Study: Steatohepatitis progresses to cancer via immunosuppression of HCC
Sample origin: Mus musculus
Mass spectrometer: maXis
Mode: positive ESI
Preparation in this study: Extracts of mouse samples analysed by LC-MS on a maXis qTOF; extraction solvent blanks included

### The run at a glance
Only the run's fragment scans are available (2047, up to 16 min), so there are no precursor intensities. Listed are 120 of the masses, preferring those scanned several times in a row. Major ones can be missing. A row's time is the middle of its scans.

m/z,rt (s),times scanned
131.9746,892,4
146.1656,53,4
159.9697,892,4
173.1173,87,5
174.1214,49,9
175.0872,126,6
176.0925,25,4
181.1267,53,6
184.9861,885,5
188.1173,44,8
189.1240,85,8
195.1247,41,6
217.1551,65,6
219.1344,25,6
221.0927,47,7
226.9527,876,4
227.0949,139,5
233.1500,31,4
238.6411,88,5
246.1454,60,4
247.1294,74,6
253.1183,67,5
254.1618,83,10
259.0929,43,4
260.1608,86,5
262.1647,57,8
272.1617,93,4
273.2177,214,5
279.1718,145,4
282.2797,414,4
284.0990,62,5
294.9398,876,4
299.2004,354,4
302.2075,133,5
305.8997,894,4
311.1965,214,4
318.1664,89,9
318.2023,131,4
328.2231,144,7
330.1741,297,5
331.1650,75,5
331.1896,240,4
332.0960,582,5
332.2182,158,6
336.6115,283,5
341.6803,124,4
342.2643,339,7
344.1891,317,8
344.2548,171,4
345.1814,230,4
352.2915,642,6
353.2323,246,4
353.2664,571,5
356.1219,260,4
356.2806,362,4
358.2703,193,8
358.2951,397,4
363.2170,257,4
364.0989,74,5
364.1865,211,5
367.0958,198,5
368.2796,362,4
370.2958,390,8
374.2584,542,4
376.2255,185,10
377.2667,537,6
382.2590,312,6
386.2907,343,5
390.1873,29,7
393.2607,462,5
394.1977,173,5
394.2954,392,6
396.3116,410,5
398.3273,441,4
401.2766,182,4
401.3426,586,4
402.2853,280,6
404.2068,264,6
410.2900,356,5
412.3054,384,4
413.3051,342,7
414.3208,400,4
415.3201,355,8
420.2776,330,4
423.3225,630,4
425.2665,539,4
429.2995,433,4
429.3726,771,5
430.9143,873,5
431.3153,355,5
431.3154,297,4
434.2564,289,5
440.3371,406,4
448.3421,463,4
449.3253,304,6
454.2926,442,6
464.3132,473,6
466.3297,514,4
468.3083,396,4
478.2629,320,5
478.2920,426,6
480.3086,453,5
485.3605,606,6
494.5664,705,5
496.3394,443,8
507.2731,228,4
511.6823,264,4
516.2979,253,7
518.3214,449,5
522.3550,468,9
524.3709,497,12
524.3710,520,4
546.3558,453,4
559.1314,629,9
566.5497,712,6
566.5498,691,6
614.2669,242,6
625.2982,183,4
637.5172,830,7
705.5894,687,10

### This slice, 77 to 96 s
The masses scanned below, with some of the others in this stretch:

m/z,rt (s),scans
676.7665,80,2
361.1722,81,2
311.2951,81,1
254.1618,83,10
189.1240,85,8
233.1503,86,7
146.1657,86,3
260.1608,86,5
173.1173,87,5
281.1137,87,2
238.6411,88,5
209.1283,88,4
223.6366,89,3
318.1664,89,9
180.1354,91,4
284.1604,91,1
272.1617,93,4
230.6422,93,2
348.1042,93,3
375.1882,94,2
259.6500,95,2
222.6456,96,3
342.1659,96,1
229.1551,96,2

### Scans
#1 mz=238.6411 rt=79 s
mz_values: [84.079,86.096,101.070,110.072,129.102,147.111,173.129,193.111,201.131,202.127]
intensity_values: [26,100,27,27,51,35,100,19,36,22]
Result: Unknown.

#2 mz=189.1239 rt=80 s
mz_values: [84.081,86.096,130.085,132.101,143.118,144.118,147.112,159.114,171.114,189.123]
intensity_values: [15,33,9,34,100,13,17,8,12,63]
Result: Likely Gly-Leu, CC(C)CC(NC(=O)CN)C(=O)O or a close isomer (C8H16N2O3, [M+H]+). Estimated probability 0.76. Class: Carboxylic acids and derivatives.
Annotated peaks:
- 84.081: C5H10N+ (loss of C3H7NO3)
- 86.096: C5H12N+ (loss of C3H5NO3)
- 130.085: C6H12NO2+ (loss of C2H5NO)
- 132.101: C6H14NO2+ (loss of C2H3NO)
- 143.118: C7H15N2O+ (loss of CH2O2)
- 147.112: C6H15N2O2+ (loss of C2H2O)
- 159.114: C7H15N2O2+ (loss of CH2O)
- 171.114: C8H15N2O2+ (loss of H2O)
- 189.123: precursor

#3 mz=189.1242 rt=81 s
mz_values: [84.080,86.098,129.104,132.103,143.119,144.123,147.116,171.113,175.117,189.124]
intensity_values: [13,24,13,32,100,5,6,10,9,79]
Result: Likely Gly-Leu, CC(C)CC(NC(=O)CN)C(=O)O or a close isomer (C8H16N2O3, [M+H]+). Estimated probability 0.78.
Annotated peaks:
- 84.080: C5H10N+ (loss of C3H7NO3)
- 86.098: C5H12N+ (loss of C3H5NO3)
- 129.104: C6H13N2O+ (loss of C2H4O2)
- 132.103: C6H14NO2+ (loss of C2H3NO)
- 143.119: C7H15N2O+ (loss of CH2O2)
- 171.113: C8H15N2O2+ (loss of H2O)
- 189.124: precursor

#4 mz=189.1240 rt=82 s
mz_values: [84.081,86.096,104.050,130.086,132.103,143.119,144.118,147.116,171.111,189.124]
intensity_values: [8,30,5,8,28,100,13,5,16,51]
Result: Likely Gly-Leu, CC(C)CC(NC(=O)CN)C(=O)O or a close isomer (C8H16N2O3, [M+H]+). Estimated probability 0.78. Class: Carboxylic acids and derivatives.
Annotated peaks:
- 84.081: C5H10N+ (loss of C3H7NO3)
- 86.096: C5H12N+ (loss of C3H5NO3)
- 104.050: C7H6N+
- 130.086: C6H12NO2+ (loss of C2H5NO)
- 132.103: C6H14NO2+ (loss of C2H3NO)
- 143.119: C7H15N2O+ (loss of CH2O2)
- 171.111: C8H15N2O2+ (loss of H2O)
- 189.124: precursor

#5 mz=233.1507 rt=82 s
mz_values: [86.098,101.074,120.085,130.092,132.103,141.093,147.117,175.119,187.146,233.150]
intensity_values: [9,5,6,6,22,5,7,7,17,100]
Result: C10H21N2O4+; most likely C10H20N2O4 as [M+H]+. No structure assigned.

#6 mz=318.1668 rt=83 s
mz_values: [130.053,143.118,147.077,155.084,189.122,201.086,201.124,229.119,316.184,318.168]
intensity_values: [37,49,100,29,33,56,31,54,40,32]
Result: Tentative composition C13H24N3O6+. This scan alone may not settle the call. Estimated probability 0.81.
Annotated peaks:
- 143.118: C7H15N2O+ (loss of C6H9NO5)
- 147.077: C5H11N2O3+ (loss of C8H13NO3)
- 155.084: C12H11+
- 189.122: C8H17N2O3+ (loss of C5H7NO3)
- 201.086: C8H13N2O4+ (loss of C5H11NO2)
- 201.124: C9H17N2O3+ (loss of C4H7NO3)
- 229.119: C10H17N2O4+ (loss of C3H7NO2)
- 318.168: precursor
Possible structures for C13H23N3O6 [M+H]+ (probability):
- Val-Glu-Ala, CC(NC(=O)C(CCC(=O)O)NC(=O)C(N)C(C)C)C(=O)O (14%)
- other (86%)

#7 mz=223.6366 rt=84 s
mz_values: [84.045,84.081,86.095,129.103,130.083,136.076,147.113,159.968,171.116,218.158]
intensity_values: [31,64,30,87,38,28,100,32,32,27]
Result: Unknown.

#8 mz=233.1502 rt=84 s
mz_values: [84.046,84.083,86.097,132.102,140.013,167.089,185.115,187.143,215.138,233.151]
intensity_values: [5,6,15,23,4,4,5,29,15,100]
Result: C10H21N2O4+; most likely C10H20N2O4 as [M+H]+. No structure assigned. Estimated probability 0.86.
Annotated peaks:
- 86.097: C5H12N+ (loss of C5H9NO4)
- 132.102: C6H14NO2+ (loss of C4H7NO2)
- 187.143: C9H19N2O2+ (loss of CH2O2)
- 215.138: C10H19N2O3+ (loss of H2O)
- 233.151: precursor
Possible structures for C10H20N2O4 [M+H]+ (probability):
- 2-[(3-amino-2-hydroxybutanoyl)amino]-4-methylpentanoic acid, CC(C)CC(NC(=O)C(O)C(C)N)C(=O)O (6%)
- Threonylleucine, CC(C)CC(NC(=O)C(N)C(C)O)C(=O)O (5%)
- other (89%)

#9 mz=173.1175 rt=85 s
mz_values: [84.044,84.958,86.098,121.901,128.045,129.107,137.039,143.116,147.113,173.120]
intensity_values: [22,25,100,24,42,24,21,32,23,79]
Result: Not annotated.

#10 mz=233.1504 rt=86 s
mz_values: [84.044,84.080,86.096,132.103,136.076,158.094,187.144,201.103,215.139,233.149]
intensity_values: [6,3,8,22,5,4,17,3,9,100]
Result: C10H21N2O4+; most likely C10H20N2O4 as [M+H]+. No structure assigned. Estimated probability 0.83.
Annotated peaks:
- 84.044: C4H6NO+ (loss of C6H15NO3)
- 84.080: C5H10N+ (loss of C5H11NO4)
- 86.096: C5H12N+ (loss of C5H9NO4)
- 132.103: C6H14NO2+ (loss of C4H7NO2)
- 136.076: C8H10NO+
- 187.144: C9H19N2O2+ (loss of CH2O2)
- 215.139: C10H19N2O3+ (loss of H2O)
- 233.149: precursor
Possible structures for C10H20N2O4 [M+H]+ (probability):
- 2-[(3-amino-2-hydroxybutanoyl)amino]-4-methylpentanoic acid, CC(C)CC(NC(=O)C(O)C(C)N)C(=O)O (14%)
- Threonylleucine, CC(C)CC(NC(=O)C(N)C(C)O)C(=O)O (5%)
- other (81%)

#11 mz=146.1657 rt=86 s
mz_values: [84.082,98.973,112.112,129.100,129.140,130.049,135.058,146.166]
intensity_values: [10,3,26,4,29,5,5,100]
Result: Likely spermidine, NCCCCNCCCN or a close isomer (C7H19N3, [M+H]+).

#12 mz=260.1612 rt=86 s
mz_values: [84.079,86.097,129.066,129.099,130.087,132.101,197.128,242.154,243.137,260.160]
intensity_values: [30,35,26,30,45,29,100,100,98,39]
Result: The ion is C11H22N3O4+. This scan alone may not settle the call.

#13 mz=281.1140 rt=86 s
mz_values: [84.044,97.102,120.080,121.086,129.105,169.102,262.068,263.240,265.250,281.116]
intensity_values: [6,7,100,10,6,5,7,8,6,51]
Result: Low-mass fragments fit 97.102 C7H13+. Candidate ion formulas, none certain: C13H17N2O5+ 0.21.

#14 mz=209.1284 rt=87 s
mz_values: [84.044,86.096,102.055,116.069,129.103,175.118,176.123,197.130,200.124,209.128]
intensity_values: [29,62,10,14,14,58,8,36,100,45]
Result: Low-mass fragments fit 102.055 C4H8NO2+, 86.096 C5H12N+. Often a marker: 86.096 (leucine or isoleucine immonium); isomers are possible.

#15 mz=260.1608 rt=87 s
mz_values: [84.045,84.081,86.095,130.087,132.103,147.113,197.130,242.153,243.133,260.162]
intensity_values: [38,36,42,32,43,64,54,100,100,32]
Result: C11H22N3O4+; most likely C11H21N3O4 as [M+H]+. No structure assigned. Estimated probability 0.95.
Annotated peaks:
- 84.045: C4H6NO+ (loss of C7H16N2O3)
- 84.081: C5H10N+ (loss of C6H12N2O4)
- 86.095: C5H12N+ (loss of C6H10N2O4)
- 130.087: C6H12NO2+ (loss of C5H10N2O2)
- 132.103: C6H14NO2+ (loss of C5H8N2O2)
- 147.113: C6H15N2O2+ (loss of C5H7NO2)
- 197.130: C10H17N2O2+ (loss of CH5NO2)
- 243.133: C11H19N2O4+ (loss of NH3)

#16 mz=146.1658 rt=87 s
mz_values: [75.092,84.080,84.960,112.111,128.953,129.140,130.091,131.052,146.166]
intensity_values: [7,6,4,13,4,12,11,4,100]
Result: C7H20N3+; most likely C7H19N3 as [M+H]+. No structure assigned.

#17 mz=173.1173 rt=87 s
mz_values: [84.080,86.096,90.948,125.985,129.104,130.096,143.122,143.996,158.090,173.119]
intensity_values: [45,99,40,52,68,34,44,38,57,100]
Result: Low-mass fragments fit 129.104 C6H13N2O+.

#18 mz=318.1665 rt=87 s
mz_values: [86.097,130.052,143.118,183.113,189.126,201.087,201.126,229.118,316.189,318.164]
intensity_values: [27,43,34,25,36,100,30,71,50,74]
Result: C13H24N3O6+; most likely C13H23N3O6 as [M+H]+. No structure assigned. This scan alone may not settle the call. Estimated probability 0.92.
Annotated peaks:
- 86.097: C5H12N+
- 143.118: C7H15N2O+ (loss of C6H9NO5)
- 183.113: C9H15N2O2+ (loss of C4H9NO4)
- 201.087: C8H13N2O4+ (loss of C5H11NO2)
- 229.118: C10H17N2O4+ (loss of C3H7NO2)
- 318.164: precursor

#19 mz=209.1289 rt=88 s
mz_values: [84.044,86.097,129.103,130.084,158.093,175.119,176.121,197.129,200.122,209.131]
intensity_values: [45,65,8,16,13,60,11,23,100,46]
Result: Low-mass fragments fit 86.097 C5H12N+. Often a marker: 86.097 (leucine or isoleucine immonium); isomers are possible.

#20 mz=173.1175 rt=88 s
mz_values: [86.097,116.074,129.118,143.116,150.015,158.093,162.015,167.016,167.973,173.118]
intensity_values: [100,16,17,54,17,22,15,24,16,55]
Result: No confident match or formula.

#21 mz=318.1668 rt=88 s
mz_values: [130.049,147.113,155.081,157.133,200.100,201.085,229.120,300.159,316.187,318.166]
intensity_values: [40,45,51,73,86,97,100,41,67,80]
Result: C13H24N3O6+; most likely C13H23N3O6 as [M+H]+. No structure assigned. This scan alone may not settle the call. Estimated probability 0.93.
Annotated peaks:
- 130.049: C5H8NO3+ (loss of C8H16N2O3)
- 147.113: C6H15N2O2+ (loss of C7H9NO4)
- 155.081: C7H11N2O2+ (loss of C6H13NO4)
- 157.133: C8H17N2O+ (loss of C5H7NO5)
- 201.085: C8H13N2O4+ (loss of C5H11NO2)
- 318.166: precursor

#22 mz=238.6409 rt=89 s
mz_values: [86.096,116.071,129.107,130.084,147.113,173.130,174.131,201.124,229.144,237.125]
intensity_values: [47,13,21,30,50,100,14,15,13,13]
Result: Unknown.

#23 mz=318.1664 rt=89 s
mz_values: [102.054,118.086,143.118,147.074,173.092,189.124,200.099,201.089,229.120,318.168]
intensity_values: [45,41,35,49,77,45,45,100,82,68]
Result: Tentative composition C13H24N3O6+. Estimated probability 0.59.
Annotated peaks:
- 102.054: C4H8NO2+
- 118.086: C5H12NO2+
- 143.118: C7H15N2O+ (loss of C6H9NO5)
- 173.092: C7H13N2O3+ (loss of C6H11NO3)
- 189.124: C8H17N2O3+ (loss of C5H7NO3)
- 201.089: C8H13N2O4+ (loss of C5H11NO2)
- 318.168: precursor

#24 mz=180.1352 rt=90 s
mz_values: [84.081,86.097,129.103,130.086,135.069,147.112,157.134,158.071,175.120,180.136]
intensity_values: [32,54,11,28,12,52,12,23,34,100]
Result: Low-mass fragments fit 86.097 C5H12N+, 84.081 C5H10N+. Often a marker: 86.097 (leucine or isoleucine immonium), 84.081 (lysine or pipecolate immonium); isomers are possible.

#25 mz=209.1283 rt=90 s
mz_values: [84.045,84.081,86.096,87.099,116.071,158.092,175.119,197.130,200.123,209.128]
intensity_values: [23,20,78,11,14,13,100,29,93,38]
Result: Tentative composition C11H17N2O2+. The call may need more than this one scan. Much of the strong signal is not assigned to this ion.

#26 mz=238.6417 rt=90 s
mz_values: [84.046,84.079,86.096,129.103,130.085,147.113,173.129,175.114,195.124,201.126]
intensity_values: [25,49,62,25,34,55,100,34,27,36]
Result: No confident match or formula.

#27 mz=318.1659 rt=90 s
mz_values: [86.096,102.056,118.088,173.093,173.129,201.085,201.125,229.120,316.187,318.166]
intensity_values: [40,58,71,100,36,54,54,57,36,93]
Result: C13H24N3O6+; most likely C13H23N3O6 as [M+H]+. No structure assigned. This scan alone may not settle the call. Estimated probability 0.93.
Annotated peaks:
- 86.096: C5H12N+
- 102.056: C4H8NO2+
- 173.093: C7H13N2O3+ (loss of C6H11NO3)
- 173.129: C8H17N2O2+ (loss of C5H7NO4)
- 201.085: C8H13N2O4+ (loss of C5H11NO2)
- 318.166: precursor

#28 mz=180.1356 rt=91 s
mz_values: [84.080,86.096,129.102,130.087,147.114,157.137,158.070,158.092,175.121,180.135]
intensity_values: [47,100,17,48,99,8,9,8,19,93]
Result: Low-mass fragments fit 86.096 C5H12N+, 84.080 C5H10N+. Often a marker: 86.096 (leucine or isoleucine immonium), 84.080 (lysine or pipecolate immonium); isomers are possible.

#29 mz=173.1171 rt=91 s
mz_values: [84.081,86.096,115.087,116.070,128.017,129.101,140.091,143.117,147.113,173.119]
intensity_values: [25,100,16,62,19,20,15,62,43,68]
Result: Low-mass fragments fit 116.070 C5H10NO2+, 115.087 C5H11N2O+.

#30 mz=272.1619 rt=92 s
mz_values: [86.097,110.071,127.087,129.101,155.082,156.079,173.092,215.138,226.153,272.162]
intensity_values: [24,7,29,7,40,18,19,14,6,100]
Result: C12H22N3O4+; most likely C12H21N3O4 as [M+H]+. No structure assigned. This scan alone may not settle the call. Estimated probability 0.74.
Annotated peaks:
- 86.097: C5H12N+ (loss of C7H10N2O4)
- 110.071: C5H8N3+ (loss of C7H14O4)
- 127.087: C6H11N2O+ (loss of C6H11NO3)
- 129.101: C6H13N2O+ (loss of C6H9NO3)
- 155.082: C7H11N2O2+ (loss of C5H11NO2)
- 156.079: C11H10N+
- 173.092: C7H13N2O3+ (loss of C5H9NO)
- 215.138: C10H19N2O3+ (loss of C2H3NO)
- 226.153: C11H20N3O2+ (loss of CH2O2)
- 272.162: precursor

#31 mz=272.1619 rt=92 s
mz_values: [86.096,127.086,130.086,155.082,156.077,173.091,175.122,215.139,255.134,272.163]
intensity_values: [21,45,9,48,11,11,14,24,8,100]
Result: C12H22N3O4+; most likely C12H21N3O4 as [M+H]+. No structure assigned. This scan alone may not settle the call. Estimated probability 0.73.
Annotated peaks:
- 86.096: C5H12N+ (loss of C7H10N2O4)
- 127.086: C6H11N2O+ (loss of C6H11NO3)
- 130.086: C6H12NO2+ (loss of C6H10N2O2)
- 155.082: C7H11N2O2+ (loss of C5H11NO2)
- 156.077: C6H10N3O2+ (loss of C6H12O2)
- 173.091: C7H13N2O3+ (loss of C5H9NO)
- 175.122: C11H15N2+
- 215.139: C10H19N2O3+ (loss of C2H3NO)
- 255.134: C12H19N2O4+ (loss of NH3)
- 272.163: precursor
Possible structures for C12H21N3O4 [M+H]+ (probability):
- Gly-Pro-Val, CC(C)C(NC(=O)C1CCCN1C(=O)CN)C(=O)O (13%)
- other (87%)

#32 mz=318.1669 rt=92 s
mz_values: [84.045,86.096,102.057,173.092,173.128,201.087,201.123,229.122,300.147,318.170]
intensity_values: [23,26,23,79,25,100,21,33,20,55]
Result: Low-mass fragments fit 102.057 C4H8NO2+, 86.096 C5H12N+, 84.045 C4H6NO+. Often a marker: 86.096 (leucine or isoleucine immonium), 84.045 (glutamate or glutamine fragment); isomers are possible. Candidate ion formulas, none certain: C13H24N3O6+ 0.08.

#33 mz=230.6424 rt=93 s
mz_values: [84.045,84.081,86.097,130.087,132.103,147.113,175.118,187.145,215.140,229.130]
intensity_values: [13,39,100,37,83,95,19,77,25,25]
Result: Unknown.

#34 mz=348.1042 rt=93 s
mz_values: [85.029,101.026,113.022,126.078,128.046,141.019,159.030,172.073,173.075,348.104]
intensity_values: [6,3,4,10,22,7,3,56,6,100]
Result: Likely Cc1ncc([N+](=O)[O-])n1CCOC1OC(C(=O)O)C(O)C(O)C1O or a close isomer (C12H17N3O9, [M+H]+). Estimated probability 0.75.
Annotated peaks:
- 85.029: C4H5O2+
- 128.046: C4H6N3O2+
- 141.019: C6H5O4+
- 172.073: C6H10N3O3+ (loss of C6H8O6)
- 348.104: precursor

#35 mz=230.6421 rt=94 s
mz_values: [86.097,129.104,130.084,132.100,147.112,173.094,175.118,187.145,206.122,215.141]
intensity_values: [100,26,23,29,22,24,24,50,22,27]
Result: No confident match or formula.

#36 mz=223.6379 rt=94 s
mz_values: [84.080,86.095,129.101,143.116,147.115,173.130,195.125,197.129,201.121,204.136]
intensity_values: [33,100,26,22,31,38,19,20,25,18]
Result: Unassigned.

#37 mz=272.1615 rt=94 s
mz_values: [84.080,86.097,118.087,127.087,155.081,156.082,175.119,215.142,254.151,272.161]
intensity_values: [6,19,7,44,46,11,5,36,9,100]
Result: Tentatively Gly-Pro-Val, CC(C)C(NC(=O)C1CCCN1C(=O)CN)C(=O)O or a related isomer (C12H21N3O4, [M+H]+). Estimated probability 0.57.
Annotated peaks:
- 84.080: C5H10N+ (loss of C7H12N2O4)
- 86.097: C5H12N+ (loss of C7H10N2O4)
- 118.087: C5H12NO2+ (loss of C7H10N2O2)
- 127.087: C6H11N2O+ (loss of C6H11NO3)
- 155.081: C7H11N2O2+ (loss of C5H11NO2)
- 254.151: C12H20N3O3+ (loss of H2O)
- 272.161: precursor

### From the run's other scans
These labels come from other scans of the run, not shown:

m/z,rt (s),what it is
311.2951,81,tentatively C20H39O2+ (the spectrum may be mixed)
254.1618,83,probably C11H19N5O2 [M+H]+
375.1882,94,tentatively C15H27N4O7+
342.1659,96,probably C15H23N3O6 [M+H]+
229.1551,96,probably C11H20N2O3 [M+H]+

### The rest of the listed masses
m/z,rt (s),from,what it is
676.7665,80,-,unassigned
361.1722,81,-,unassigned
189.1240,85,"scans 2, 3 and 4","likely Gly-Leu or an isomer, C8H16N2O3 [M+H]+"
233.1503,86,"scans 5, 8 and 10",probably C10H20N2O4 [M+H]+
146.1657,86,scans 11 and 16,"likely spermidine or an isomer, C7H19N3 [M+H]+"
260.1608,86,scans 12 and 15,probably C11H21N3O4 [M+H]+
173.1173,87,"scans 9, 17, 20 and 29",unassigned
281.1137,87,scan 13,unassigned
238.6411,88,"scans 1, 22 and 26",unassigned
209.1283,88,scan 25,tentatively C11H17N2O2+ (the spectrum may be mixed)
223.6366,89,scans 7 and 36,unassigned
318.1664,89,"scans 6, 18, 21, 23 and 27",probably C13H23N3O6 [M+H]+
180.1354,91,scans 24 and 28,unassigned
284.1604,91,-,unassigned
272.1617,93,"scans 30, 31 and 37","tentatively Gly-Pro-Val or an isomer, C12H21N3O4 [M+H]+"
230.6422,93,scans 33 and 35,unassigned
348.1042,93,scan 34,"likely Cc1ncc([N+](=O)[O-])n1CCOC1OC(C(=O)O)C(O)C(O)C1O or an isomer, C12H17N3O9 [M+H]+"
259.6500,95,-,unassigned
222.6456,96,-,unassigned